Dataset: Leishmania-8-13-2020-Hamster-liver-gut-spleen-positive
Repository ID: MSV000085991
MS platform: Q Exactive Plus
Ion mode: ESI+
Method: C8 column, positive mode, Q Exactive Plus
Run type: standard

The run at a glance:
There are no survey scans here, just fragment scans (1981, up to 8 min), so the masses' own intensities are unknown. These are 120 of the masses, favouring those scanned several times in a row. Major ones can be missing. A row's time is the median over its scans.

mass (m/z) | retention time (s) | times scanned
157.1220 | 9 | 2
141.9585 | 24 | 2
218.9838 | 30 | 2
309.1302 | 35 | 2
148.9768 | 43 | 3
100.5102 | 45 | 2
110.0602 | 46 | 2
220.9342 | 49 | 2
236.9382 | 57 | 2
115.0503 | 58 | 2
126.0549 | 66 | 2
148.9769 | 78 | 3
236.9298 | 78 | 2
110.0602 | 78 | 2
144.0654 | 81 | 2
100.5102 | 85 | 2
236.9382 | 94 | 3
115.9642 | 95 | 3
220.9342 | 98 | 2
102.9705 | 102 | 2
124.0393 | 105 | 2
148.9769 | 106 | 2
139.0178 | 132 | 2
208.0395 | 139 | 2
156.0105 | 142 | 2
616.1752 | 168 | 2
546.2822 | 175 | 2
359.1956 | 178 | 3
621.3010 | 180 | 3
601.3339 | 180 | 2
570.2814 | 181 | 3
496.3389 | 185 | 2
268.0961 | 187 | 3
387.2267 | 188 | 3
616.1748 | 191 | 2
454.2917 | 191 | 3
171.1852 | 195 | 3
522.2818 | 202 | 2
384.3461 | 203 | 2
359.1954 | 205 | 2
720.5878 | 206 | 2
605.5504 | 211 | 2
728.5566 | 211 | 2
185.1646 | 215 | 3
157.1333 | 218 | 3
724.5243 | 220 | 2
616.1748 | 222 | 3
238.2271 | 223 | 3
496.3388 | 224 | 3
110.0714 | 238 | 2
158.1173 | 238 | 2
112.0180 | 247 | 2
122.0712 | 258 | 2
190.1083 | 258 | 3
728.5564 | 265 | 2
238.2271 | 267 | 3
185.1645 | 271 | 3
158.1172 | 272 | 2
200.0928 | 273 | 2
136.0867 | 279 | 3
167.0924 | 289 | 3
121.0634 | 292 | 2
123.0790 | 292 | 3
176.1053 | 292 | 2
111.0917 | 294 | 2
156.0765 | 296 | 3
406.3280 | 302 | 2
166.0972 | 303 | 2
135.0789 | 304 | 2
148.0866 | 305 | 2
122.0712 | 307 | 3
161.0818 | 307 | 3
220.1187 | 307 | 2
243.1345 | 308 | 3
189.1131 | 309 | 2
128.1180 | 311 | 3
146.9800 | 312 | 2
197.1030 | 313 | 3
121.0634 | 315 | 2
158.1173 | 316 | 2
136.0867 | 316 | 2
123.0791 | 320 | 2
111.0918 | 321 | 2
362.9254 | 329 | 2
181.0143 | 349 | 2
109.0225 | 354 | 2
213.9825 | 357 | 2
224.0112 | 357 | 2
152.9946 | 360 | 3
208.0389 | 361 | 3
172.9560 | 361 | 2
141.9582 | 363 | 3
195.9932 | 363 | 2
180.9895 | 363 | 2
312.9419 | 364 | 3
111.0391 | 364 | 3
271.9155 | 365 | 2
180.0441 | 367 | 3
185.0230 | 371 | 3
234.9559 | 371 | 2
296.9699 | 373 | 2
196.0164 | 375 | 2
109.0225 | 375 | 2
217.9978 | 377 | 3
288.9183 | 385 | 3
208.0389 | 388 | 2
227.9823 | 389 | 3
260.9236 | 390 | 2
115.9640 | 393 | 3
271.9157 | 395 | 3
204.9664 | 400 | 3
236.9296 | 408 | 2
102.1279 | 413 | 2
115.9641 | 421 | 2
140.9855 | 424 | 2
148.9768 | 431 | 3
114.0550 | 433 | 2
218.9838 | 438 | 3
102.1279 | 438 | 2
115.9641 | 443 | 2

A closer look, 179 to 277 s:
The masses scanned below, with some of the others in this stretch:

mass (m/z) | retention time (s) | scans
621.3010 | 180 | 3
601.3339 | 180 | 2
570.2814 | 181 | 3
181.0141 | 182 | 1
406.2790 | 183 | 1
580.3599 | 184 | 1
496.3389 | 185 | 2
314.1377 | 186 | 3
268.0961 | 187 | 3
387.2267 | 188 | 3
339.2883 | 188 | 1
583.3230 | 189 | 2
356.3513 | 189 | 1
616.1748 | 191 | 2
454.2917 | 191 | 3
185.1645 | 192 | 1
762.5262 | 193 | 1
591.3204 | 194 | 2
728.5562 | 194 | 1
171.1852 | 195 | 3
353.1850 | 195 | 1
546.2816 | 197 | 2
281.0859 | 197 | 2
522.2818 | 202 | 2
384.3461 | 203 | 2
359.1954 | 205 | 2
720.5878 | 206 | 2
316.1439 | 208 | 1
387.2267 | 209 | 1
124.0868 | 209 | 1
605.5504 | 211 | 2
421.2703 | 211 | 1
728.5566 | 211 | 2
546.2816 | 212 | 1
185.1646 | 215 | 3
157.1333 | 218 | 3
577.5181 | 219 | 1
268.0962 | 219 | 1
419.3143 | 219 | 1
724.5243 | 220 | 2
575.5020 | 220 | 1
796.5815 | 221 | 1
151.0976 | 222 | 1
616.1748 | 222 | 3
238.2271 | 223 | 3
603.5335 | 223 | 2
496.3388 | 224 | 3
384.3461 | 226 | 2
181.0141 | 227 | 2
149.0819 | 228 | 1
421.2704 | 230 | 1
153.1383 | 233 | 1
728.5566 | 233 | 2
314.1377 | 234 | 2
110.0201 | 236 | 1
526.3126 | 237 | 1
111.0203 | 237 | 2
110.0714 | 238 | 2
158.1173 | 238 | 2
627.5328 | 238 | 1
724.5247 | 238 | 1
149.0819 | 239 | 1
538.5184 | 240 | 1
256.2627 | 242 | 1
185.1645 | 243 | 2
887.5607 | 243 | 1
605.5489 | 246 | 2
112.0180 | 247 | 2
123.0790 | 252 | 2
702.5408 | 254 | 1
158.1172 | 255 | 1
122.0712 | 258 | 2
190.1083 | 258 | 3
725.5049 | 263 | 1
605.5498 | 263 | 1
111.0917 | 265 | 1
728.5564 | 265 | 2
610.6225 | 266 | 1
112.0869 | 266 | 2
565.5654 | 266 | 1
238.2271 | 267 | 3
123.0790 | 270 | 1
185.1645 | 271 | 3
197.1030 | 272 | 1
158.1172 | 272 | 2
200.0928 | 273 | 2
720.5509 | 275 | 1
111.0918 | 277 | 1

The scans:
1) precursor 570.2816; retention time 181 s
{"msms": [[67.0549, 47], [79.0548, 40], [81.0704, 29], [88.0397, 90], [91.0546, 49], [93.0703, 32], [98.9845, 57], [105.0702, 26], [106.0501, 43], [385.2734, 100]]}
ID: C28H44NO9P, [M+H]+: LPS 22:6 or an isomer (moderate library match).
Assigned peaks:
- m/z 91.0546 C7H7+
- m/z 93.0703 C7H9+
- m/z 98.9845 H4O4P+
- m/z 105.0702 C8H9+
- m/z 106.0501 C3H8NO3+

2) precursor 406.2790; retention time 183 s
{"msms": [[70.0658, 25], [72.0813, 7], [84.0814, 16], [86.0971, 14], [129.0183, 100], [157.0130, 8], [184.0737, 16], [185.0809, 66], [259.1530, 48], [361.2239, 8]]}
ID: Ion formula C20H40NO7+; adduct and structure open. (p = 1.00). Class: Carboxylic acids and derivatives.
Assigned peaks:
- m/z 129.0183 C5H5O4+
- m/z 157.0130 C6H5O5+
- m/z 185.0809 C9H13O4+
- m/z 361.2239 C18H33O7+ (C2H7N lost)

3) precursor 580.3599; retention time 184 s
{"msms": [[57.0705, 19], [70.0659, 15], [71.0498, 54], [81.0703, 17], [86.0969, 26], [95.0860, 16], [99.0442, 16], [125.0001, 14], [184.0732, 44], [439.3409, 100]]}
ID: Ion formula C28H55NO9P+; adduct and structure open. (p = 0.93).
Assigned peaks:
- m/z 57.0705 C4H9+
- m/z 70.0659 C4H8N+
- m/z 71.0498 C4H7O+
- m/z 81.0703 C6H9+
- m/z 86.0969 C5H12N+
- m/z 95.0860 C7H11+
- m/z 99.0442 C5H7O2+
- m/z 125.0001 C2H6O4P+
- m/z 184.0732 C5H15NO4P+

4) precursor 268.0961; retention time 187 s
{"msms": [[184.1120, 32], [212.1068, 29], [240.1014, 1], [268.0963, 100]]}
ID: Ion formula C16H14NO3+; adduct and structure open. May be an in-source fragment. (p = 1.00).
Assigned peaks:
- m/z 184.1120 C13H14N+ (C3O3 lost)
- m/z 212.1068 C14H14NO+ (C2O2 lost)
- m/z 268.0963 precursor

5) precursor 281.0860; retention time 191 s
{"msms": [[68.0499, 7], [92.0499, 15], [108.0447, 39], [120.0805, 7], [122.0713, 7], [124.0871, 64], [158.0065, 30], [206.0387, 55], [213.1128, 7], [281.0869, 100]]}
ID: Fragments with one fitting formula: 124.0871 C6H10N3+, 122.0713 C6H8N3+, 68.0499 C4H6N+.

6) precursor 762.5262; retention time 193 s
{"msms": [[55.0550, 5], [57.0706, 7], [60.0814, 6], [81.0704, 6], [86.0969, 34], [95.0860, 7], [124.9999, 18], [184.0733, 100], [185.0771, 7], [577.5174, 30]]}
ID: Likely the lipid PS 34:1 (C40H76NO10P, [M+H]+). (p = 0.89).
Assigned peaks:
- m/z 55.0550 C4H7+
- m/z 57.0706 C4H9+
- m/z 60.0814 C3H10N+
- m/z 81.0704 C6H9+
- m/z 86.0969 C5H12N+
- m/z 95.0860 C7H11+
- m/z 124.9999 C2H6O4P+
- m/z 184.0733 C5H15NO4P+

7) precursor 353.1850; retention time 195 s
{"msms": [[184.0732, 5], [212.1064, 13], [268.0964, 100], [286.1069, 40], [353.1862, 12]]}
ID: Ion formula C21H25N2O3+; adduct and structure open.

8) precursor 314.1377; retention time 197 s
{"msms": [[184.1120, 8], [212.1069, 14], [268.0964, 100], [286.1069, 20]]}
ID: Best structure, with high confidence: Coumarin 314, CCOC(=O)c1cc2cc3c4c(c2oc1=O)CCCN4CCC3 (C18H19NO4, [M+H]+).

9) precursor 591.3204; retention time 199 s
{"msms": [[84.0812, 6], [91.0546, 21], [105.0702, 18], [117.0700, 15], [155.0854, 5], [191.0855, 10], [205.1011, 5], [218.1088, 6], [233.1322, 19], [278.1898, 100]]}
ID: Ion formula probably C38H43N2O4+.

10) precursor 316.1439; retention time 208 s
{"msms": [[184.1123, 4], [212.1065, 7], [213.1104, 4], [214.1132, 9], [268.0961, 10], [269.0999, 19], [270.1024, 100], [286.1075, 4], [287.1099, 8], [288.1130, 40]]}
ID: Ranked ion formulas (unconfirmed): C20H18N3O+, score 0.36. Neutral losses: C2H4 to 288.1130, C2H6O to 270.1024.

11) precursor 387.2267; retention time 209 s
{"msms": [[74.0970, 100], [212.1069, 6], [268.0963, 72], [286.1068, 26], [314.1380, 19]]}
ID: Likely formula C22H30N2O4 ([M+H]+, ion C22H31N2O4+).

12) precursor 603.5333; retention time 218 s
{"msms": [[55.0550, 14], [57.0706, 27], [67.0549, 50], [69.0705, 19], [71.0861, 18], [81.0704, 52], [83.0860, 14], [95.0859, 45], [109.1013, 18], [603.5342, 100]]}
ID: Ion formula C39H71O4+; adduct and structure open. (p = 0.93).
Assigned peaks:
- m/z 55.0550 C4H7+
- m/z 57.0706 C4H9+
- m/z 67.0549 C5H7+
- m/z 69.0705 C5H9+
- m/z 71.0861 C5H11+
- m/z 81.0704 C6H9+
- m/z 83.0860 C6H11+
- m/z 95.0859 C7H11+
- m/z 109.1013 C8H13+
- m/z 603.5342 precursor

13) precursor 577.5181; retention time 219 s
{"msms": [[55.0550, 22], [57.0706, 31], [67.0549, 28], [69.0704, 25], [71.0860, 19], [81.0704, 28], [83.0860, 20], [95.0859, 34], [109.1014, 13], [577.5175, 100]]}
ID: Ion formula C37H69O4+; adduct and structure open. (p = 1.00).
Assigned peaks:
- m/z 55.0550 C4H7+
- m/z 57.0706 C4H9+
- m/z 67.0549 C5H7+
- m/z 69.0704 C5H9+
- m/z 71.0860 C5H11+
- m/z 81.0704 C6H9+
- m/z 83.0860 C6H11+
- m/z 95.0859 C7H11+
- m/z 109.1014 C8H13+
- m/z 577.5175 precursor

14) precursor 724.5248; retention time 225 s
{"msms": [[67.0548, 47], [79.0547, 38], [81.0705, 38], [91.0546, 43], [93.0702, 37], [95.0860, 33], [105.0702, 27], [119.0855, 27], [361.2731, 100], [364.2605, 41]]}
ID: Ion formula C41H75NO7P+; adduct and structure open. (p = 1.00).
Assigned peaks:
- m/z 67.0548 C5H7+
- m/z 79.0547 C6H7+
- m/z 81.0705 C6H9+
- m/z 91.0546 C7H7+
- m/z 93.0702 C7H9+
- m/z 95.0860 C7H11+
- m/z 105.0702 C8H9+
- m/z 119.0855 C9H11+
- m/z 364.2605 C22H36O4+•

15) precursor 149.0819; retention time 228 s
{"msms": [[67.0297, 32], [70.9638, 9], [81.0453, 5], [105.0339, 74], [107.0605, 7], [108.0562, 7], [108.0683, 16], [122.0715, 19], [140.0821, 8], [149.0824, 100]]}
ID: Likely formula C7H8N4 ([M+H]+, ion C7H9N4+).

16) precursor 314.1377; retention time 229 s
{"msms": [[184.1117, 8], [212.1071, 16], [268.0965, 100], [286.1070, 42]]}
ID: Best structure, with high confidence: Coumarin 314, CCOC(=O)c1cc2cc3c4c(c2oc1=O)CCCN4CCC3 (C18H19NO4, [M+H]+). (p = 0.90).
Assigned peaks:
- m/z 184.1117 C13H14N+
- m/z 212.1071 C14H14NO+
- m/z 268.0965 C16H14NO3+ (C2H6O lost)
- m/z 286.1070 C16H16NO4+ (C2H4 lost)
Ranked candidates for C18H19NO4 [M+H]+:
- Coumarin 314, CCOC(=O)c1cc2cc3c4c(c2oc1=O)CCCN4CCC3: 90%
- none of these: 10%

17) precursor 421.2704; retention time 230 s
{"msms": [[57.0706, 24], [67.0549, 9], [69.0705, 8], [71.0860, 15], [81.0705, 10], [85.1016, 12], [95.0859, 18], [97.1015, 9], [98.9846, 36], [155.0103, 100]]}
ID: Ion formula probably C21H42O6P+. (p = 0.74).
Assigned peaks:
- m/z 57.0706 C4H9+
- m/z 67.0549 C5H7+
- m/z 69.0705 C5H9+
- m/z 71.0860 C5H11+
- m/z 81.0705 C6H9+
- m/z 85.1016 C6H13+
- m/z 95.0859 C7H11+
- m/z 97.1015 C7H13+
- m/z 98.9846 H4O4P+
- m/z 155.0103 C3H8O5P+
Ranked candidates for C21H41O6P [M+H]+:
- CPA(18:0/0:0), CCCCCCCCCCCCCCCCCC(=O)OCC1COP(=O)(O)O1: 41%
- none of these: 59%

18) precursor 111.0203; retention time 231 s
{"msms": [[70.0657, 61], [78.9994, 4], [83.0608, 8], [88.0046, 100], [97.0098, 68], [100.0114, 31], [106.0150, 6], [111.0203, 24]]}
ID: Unknown.

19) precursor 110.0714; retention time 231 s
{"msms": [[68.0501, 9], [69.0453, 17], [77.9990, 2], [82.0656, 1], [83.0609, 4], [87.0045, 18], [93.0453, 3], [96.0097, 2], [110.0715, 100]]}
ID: Ion formula probably C5H8N3+. (p = 0.76).
Assigned peaks:
- m/z 68.0501 C4H6N+ (CH2N2 lost)
- m/z 69.0453 C3H5N2+ (C2H3N lost)
- m/z 83.0609 C4H7N2+ (HCN lost)
- m/z 93.0453 C5H5N2+ (NH3 lost)
- m/z 110.0715 precursor

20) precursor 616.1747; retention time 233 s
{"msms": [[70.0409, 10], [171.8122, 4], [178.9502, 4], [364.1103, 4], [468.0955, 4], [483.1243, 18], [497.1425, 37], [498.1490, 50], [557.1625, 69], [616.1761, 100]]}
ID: Ranked ion formulas (unconfirmed): C24H36NNaO14P+, score 0.20; C40H26NO6+, score 0.12.

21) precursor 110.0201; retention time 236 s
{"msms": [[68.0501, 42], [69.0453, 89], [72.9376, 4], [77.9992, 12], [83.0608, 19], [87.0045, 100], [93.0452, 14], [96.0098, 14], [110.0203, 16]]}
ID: No annotation.

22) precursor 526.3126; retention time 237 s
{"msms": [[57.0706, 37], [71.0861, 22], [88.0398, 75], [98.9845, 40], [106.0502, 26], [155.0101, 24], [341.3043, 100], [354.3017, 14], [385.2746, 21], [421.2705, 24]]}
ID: Ion formula C24H49NO9P+; adduct and structure open. (p = 1.00).
Assigned peaks:
- m/z 57.0706 C4H9+
- m/z 71.0861 C5H11+
- m/z 88.0398 C3H6NO2+
- m/z 98.9845 H4O4P+
- m/z 106.0502 C3H8NO3+
- m/z 155.0101 C3H8O5P+
- m/z 354.3017 C21H40NO3+

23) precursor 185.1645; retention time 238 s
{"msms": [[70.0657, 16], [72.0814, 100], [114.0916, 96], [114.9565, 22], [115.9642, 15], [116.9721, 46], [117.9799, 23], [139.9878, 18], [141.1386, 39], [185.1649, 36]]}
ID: Ion formula probably C10H21N2O+. (p = 0.71).
Assigned peaks:
- m/z 70.0657 C4H8N+
- m/z 72.0814 C4H10N+
- m/z 114.0916 C6H12NO+ (C4H9N lost)
- m/z 141.1386 C8H17N2+ (C2H4O lost)
- m/z 185.1649 precursor

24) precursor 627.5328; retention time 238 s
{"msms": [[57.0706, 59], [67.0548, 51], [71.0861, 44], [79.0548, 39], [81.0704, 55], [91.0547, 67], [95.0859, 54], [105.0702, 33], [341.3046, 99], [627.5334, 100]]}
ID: Ion formula probably C39H72NaO4+. This ion alone may not settle the call. (p = 0.73).
Assigned peaks:
- m/z 57.0706 C4H9+
- m/z 67.0548 C5H7+
- m/z 71.0861 C5H11+
- m/z 79.0548 C6H7+
- m/z 81.0704 C6H9+
- m/z 91.0547 C7H7+
- m/z 95.0859 C7H11+
- m/z 105.0702 C8H9+
- m/z 341.3046 C21H41O3+
- m/z 627.5334 precursor

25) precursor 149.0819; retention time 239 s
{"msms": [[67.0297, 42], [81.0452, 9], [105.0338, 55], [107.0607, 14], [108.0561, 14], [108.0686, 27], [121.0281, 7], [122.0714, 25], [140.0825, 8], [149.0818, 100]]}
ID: Likely formula C7H8N4 ([M+H]+, ion C7H9N4+). (p = 0.78).
Assigned peaks:
- m/z 67.0297 C3H3N2+ (C4H6N2 lost)
- m/z 81.0452 C4H5N2+ (C3H4N2 lost)
- m/z 107.0607 C6H7N2+ (CH2N2 lost)
- m/z 108.0561 C5H6N3+ (C2H3N lost)
- m/z 108.0686 C6H8N2+•
- m/z 122.0714 C6H8N3+ (HCN lost)
- m/z 149.0818 precursor
Ranked candidates for C7H8N4 [M+H]+:
- (4,6-Dimethylpyrimidin-2-yl)cyanamide, Cc1cc(C)nc(NC#N)n1: 17%
- (2,6-dimethylpyrimidin-4-yl)cyanamide, Cc1cc(NC#N)nc(C)n1: 10%
- 5,7-dimethyl-[1,2,4]triazolo[1,5-a]pyrimidine, Cc1cc(C)n2ncnc2n1: 6%
- none of these: 67%

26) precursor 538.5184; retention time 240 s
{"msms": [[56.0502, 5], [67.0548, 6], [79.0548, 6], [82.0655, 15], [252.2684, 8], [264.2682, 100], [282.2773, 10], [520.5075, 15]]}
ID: [M+H]+ of Cer 18:1;O2/16:0, C34H67NO3; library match, given at the level the spectrum supports. Double-bond positions are not determined.
Assigned peaks:
- m/z 56.0502 C3H6N+
- m/z 67.0548 C5H7+
- m/z 82.0655 C5H8N+
- m/z 252.2684 C17H34N+
- m/z 264.2682 C18H34N+

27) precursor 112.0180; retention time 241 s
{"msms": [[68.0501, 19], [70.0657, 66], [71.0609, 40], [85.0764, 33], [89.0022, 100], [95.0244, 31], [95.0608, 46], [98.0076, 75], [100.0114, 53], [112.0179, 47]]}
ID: No annotation.

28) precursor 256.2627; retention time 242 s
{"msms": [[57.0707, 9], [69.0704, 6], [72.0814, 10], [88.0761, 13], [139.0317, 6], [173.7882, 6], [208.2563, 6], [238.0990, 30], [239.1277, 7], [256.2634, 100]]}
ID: Ion formula probably C16H34NO+.

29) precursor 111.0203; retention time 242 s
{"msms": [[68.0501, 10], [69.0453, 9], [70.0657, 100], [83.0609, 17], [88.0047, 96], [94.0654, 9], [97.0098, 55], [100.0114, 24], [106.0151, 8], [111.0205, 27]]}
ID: Not annotated.

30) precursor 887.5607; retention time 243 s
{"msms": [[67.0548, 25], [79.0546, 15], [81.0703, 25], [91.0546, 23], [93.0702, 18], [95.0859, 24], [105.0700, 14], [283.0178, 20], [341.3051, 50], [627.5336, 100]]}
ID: Ion formula probably C47H84O13P+. (p = 0.58).
Assigned peaks:
- m/z 67.0548 C5H7+
- m/z 79.0546 C6H7+
- m/z 81.0703 C6H9+
- m/z 91.0546 C7H7+
- m/z 93.0702 C7H9+
- m/z 95.0859 C7H11+
- m/z 105.0700 C8H9+
- m/z 341.3051 C21H41O3+

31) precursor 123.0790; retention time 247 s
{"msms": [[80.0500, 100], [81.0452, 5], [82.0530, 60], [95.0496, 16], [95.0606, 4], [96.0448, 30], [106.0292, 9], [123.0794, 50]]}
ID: Fragments with one fitting formula: 95.0496 C6H7O+, 81.0452 C4H5N2+, 80.0500 C5H6N+.

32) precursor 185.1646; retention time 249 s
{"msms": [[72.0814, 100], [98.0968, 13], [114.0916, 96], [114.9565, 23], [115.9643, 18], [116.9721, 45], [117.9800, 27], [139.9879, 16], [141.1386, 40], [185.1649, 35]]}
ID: Ion formula probably C10H21N2O+. (p = 0.71).
Assigned peaks:
- m/z 72.0814 C4H10N+
- m/z 98.0968 C6H12N+ (C4H9NO lost)
- m/z 114.0916 C6H12NO+ (C4H9N lost)
- m/z 141.1386 C8H17N2+ (C2H4O lost)
- m/z 185.1649 precursor

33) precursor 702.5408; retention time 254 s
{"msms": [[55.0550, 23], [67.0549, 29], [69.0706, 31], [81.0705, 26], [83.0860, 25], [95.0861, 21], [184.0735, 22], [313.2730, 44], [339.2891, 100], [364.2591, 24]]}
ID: Ion formula C39H77NO7P+; adduct and structure open. (p = 1.00).
Assigned peaks:
- m/z 55.0550 C4H7+
- m/z 67.0549 C5H7+
- m/z 69.0706 C5H9+
- m/z 81.0705 C6H9+
- m/z 83.0860 C6H11+
- m/z 95.0861 C7H11+
- m/z 184.0735 C5H15NO4P+
- m/z 339.2891 C21H39O3+

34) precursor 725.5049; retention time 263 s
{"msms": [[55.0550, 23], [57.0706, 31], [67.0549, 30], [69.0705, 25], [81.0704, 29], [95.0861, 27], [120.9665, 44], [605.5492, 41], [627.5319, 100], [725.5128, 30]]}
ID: Likely the lipid PA 36:1 (C39H75O8P, [M+Na]+). (p = 0.70).
Assigned peaks:
- m/z 55.0550 C4H7+
- m/z 57.0706 C4H9+
- m/z 67.0549 C5H7+
- m/z 69.0705 C5H9+
- m/z 81.0704 C6H9+
- m/z 95.0861 C7H11+
- m/z 605.5492 C37H74NaO4+
- m/z 627.5319 C39H72NaO4+ (H3PO4 lost)
- m/z 725.5128 precursor

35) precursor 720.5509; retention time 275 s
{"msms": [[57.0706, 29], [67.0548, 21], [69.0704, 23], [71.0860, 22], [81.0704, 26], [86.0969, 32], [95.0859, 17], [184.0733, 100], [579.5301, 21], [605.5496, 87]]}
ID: Ion formula C39H79NO8P+; adduct and structure open. (p = 0.98).
Assigned peaks:
- m/z 57.0706 C4H9+
- m/z 67.0548 C5H7+
- m/z 69.0704 C5H9+
- m/z 71.0860 C5H11+
- m/z 81.0704 C6H9+
- m/z 95.0859 C7H11+
- m/z 184.0733 C5H15NO4P+

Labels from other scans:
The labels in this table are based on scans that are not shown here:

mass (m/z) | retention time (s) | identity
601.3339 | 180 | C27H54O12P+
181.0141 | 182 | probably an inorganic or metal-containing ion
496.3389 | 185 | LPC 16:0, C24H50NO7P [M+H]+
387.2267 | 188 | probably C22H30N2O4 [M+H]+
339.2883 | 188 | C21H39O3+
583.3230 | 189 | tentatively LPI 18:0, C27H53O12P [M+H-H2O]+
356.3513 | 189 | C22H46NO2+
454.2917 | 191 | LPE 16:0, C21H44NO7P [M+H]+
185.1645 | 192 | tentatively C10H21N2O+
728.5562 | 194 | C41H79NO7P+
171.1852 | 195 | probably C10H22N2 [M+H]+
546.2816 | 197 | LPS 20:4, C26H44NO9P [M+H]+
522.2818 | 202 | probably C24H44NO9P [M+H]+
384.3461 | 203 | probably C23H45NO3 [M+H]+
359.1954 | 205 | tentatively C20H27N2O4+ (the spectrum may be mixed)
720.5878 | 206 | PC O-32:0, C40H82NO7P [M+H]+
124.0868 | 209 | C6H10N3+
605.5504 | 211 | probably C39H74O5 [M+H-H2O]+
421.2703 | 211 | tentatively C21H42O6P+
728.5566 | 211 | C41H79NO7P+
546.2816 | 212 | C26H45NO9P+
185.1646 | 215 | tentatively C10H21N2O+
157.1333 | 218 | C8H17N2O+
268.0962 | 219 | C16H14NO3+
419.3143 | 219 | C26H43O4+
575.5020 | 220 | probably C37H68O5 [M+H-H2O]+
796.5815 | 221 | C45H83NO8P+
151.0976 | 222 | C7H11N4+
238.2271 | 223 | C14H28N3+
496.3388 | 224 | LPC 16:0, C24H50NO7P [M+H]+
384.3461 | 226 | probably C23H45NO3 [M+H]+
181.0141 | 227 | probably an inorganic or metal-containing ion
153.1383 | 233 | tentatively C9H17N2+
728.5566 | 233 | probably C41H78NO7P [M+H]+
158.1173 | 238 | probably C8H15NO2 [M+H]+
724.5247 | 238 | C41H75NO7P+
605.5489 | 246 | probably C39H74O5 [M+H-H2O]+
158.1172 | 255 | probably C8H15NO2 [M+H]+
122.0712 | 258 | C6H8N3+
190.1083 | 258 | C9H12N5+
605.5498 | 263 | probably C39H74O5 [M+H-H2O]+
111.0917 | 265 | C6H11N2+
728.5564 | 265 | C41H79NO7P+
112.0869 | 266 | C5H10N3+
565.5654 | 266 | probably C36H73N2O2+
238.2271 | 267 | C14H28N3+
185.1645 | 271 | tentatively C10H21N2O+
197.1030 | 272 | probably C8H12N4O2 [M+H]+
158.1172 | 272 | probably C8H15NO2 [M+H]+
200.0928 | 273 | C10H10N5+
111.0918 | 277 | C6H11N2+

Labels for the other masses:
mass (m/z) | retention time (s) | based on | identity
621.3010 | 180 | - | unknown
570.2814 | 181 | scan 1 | tentatively LPS 22:6 or an isomer, C28H44NO9P [M+H]+
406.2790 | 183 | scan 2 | C20H40NO7+
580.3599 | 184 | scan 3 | C28H55NO9P+
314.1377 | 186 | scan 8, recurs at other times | likely Coumarin 314, C18H19NO4 [M+H]+, usually a lab contaminant (perhaps background, or a peak's tail)
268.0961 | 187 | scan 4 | C16H14NO3+
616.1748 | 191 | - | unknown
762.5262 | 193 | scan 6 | likely PS 34:1, C40H76NO10P [M+H]+
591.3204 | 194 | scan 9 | tentatively C38H43N2O4+
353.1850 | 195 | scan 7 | probably C21H25N2O3+
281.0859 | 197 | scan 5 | unknown
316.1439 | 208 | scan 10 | unknown
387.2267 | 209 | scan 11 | probably C22H30N2O4 [M+H]+
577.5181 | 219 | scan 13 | C37H69O4+
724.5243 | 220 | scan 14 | C41H75NO7P+
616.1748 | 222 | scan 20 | unknown
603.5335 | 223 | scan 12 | C39H71O4+
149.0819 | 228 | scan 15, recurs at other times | probably C7H8N4 [M+H]+ (perhaps background, or a peak's tail)
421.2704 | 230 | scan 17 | tentatively C21H42O6P+
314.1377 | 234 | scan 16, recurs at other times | Coumarin 314, C18H19NO4 [M+H]+, usually a lab contaminant (perhaps background, or a peak's tail)
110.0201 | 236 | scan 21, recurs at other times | unknown (perhaps background, or a peak's tail)
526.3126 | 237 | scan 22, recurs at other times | C24H49NO9P+ (perhaps background, or a peak's tail)
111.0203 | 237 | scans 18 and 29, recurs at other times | unknown (perhaps background, or a peak's tail)
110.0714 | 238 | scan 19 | tentatively C5H8N3+
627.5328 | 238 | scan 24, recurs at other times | tentatively C39H72NaO4+ (perhaps background, or a peak's tail)
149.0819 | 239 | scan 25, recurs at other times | probably C7H8N4 [M+H]+ (perhaps background, or a peak's tail)
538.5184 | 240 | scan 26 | putatively Cer 18:1;O2/16:0, C34H67NO3 [M+H]+
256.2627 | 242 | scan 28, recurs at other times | tentatively C16H34NO+ (perhaps background, or a peak's tail)
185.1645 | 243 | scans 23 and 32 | tentatively C10H21N2O+
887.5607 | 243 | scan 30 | tentatively C47H84O13P+
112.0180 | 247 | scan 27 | unknown
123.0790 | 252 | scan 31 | unknown
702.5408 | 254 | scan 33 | C39H77NO7P+
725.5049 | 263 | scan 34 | likely PA 36:1, C39H75O8P [M+Na]+
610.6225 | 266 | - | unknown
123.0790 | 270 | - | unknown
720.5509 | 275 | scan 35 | C39H79NO8P+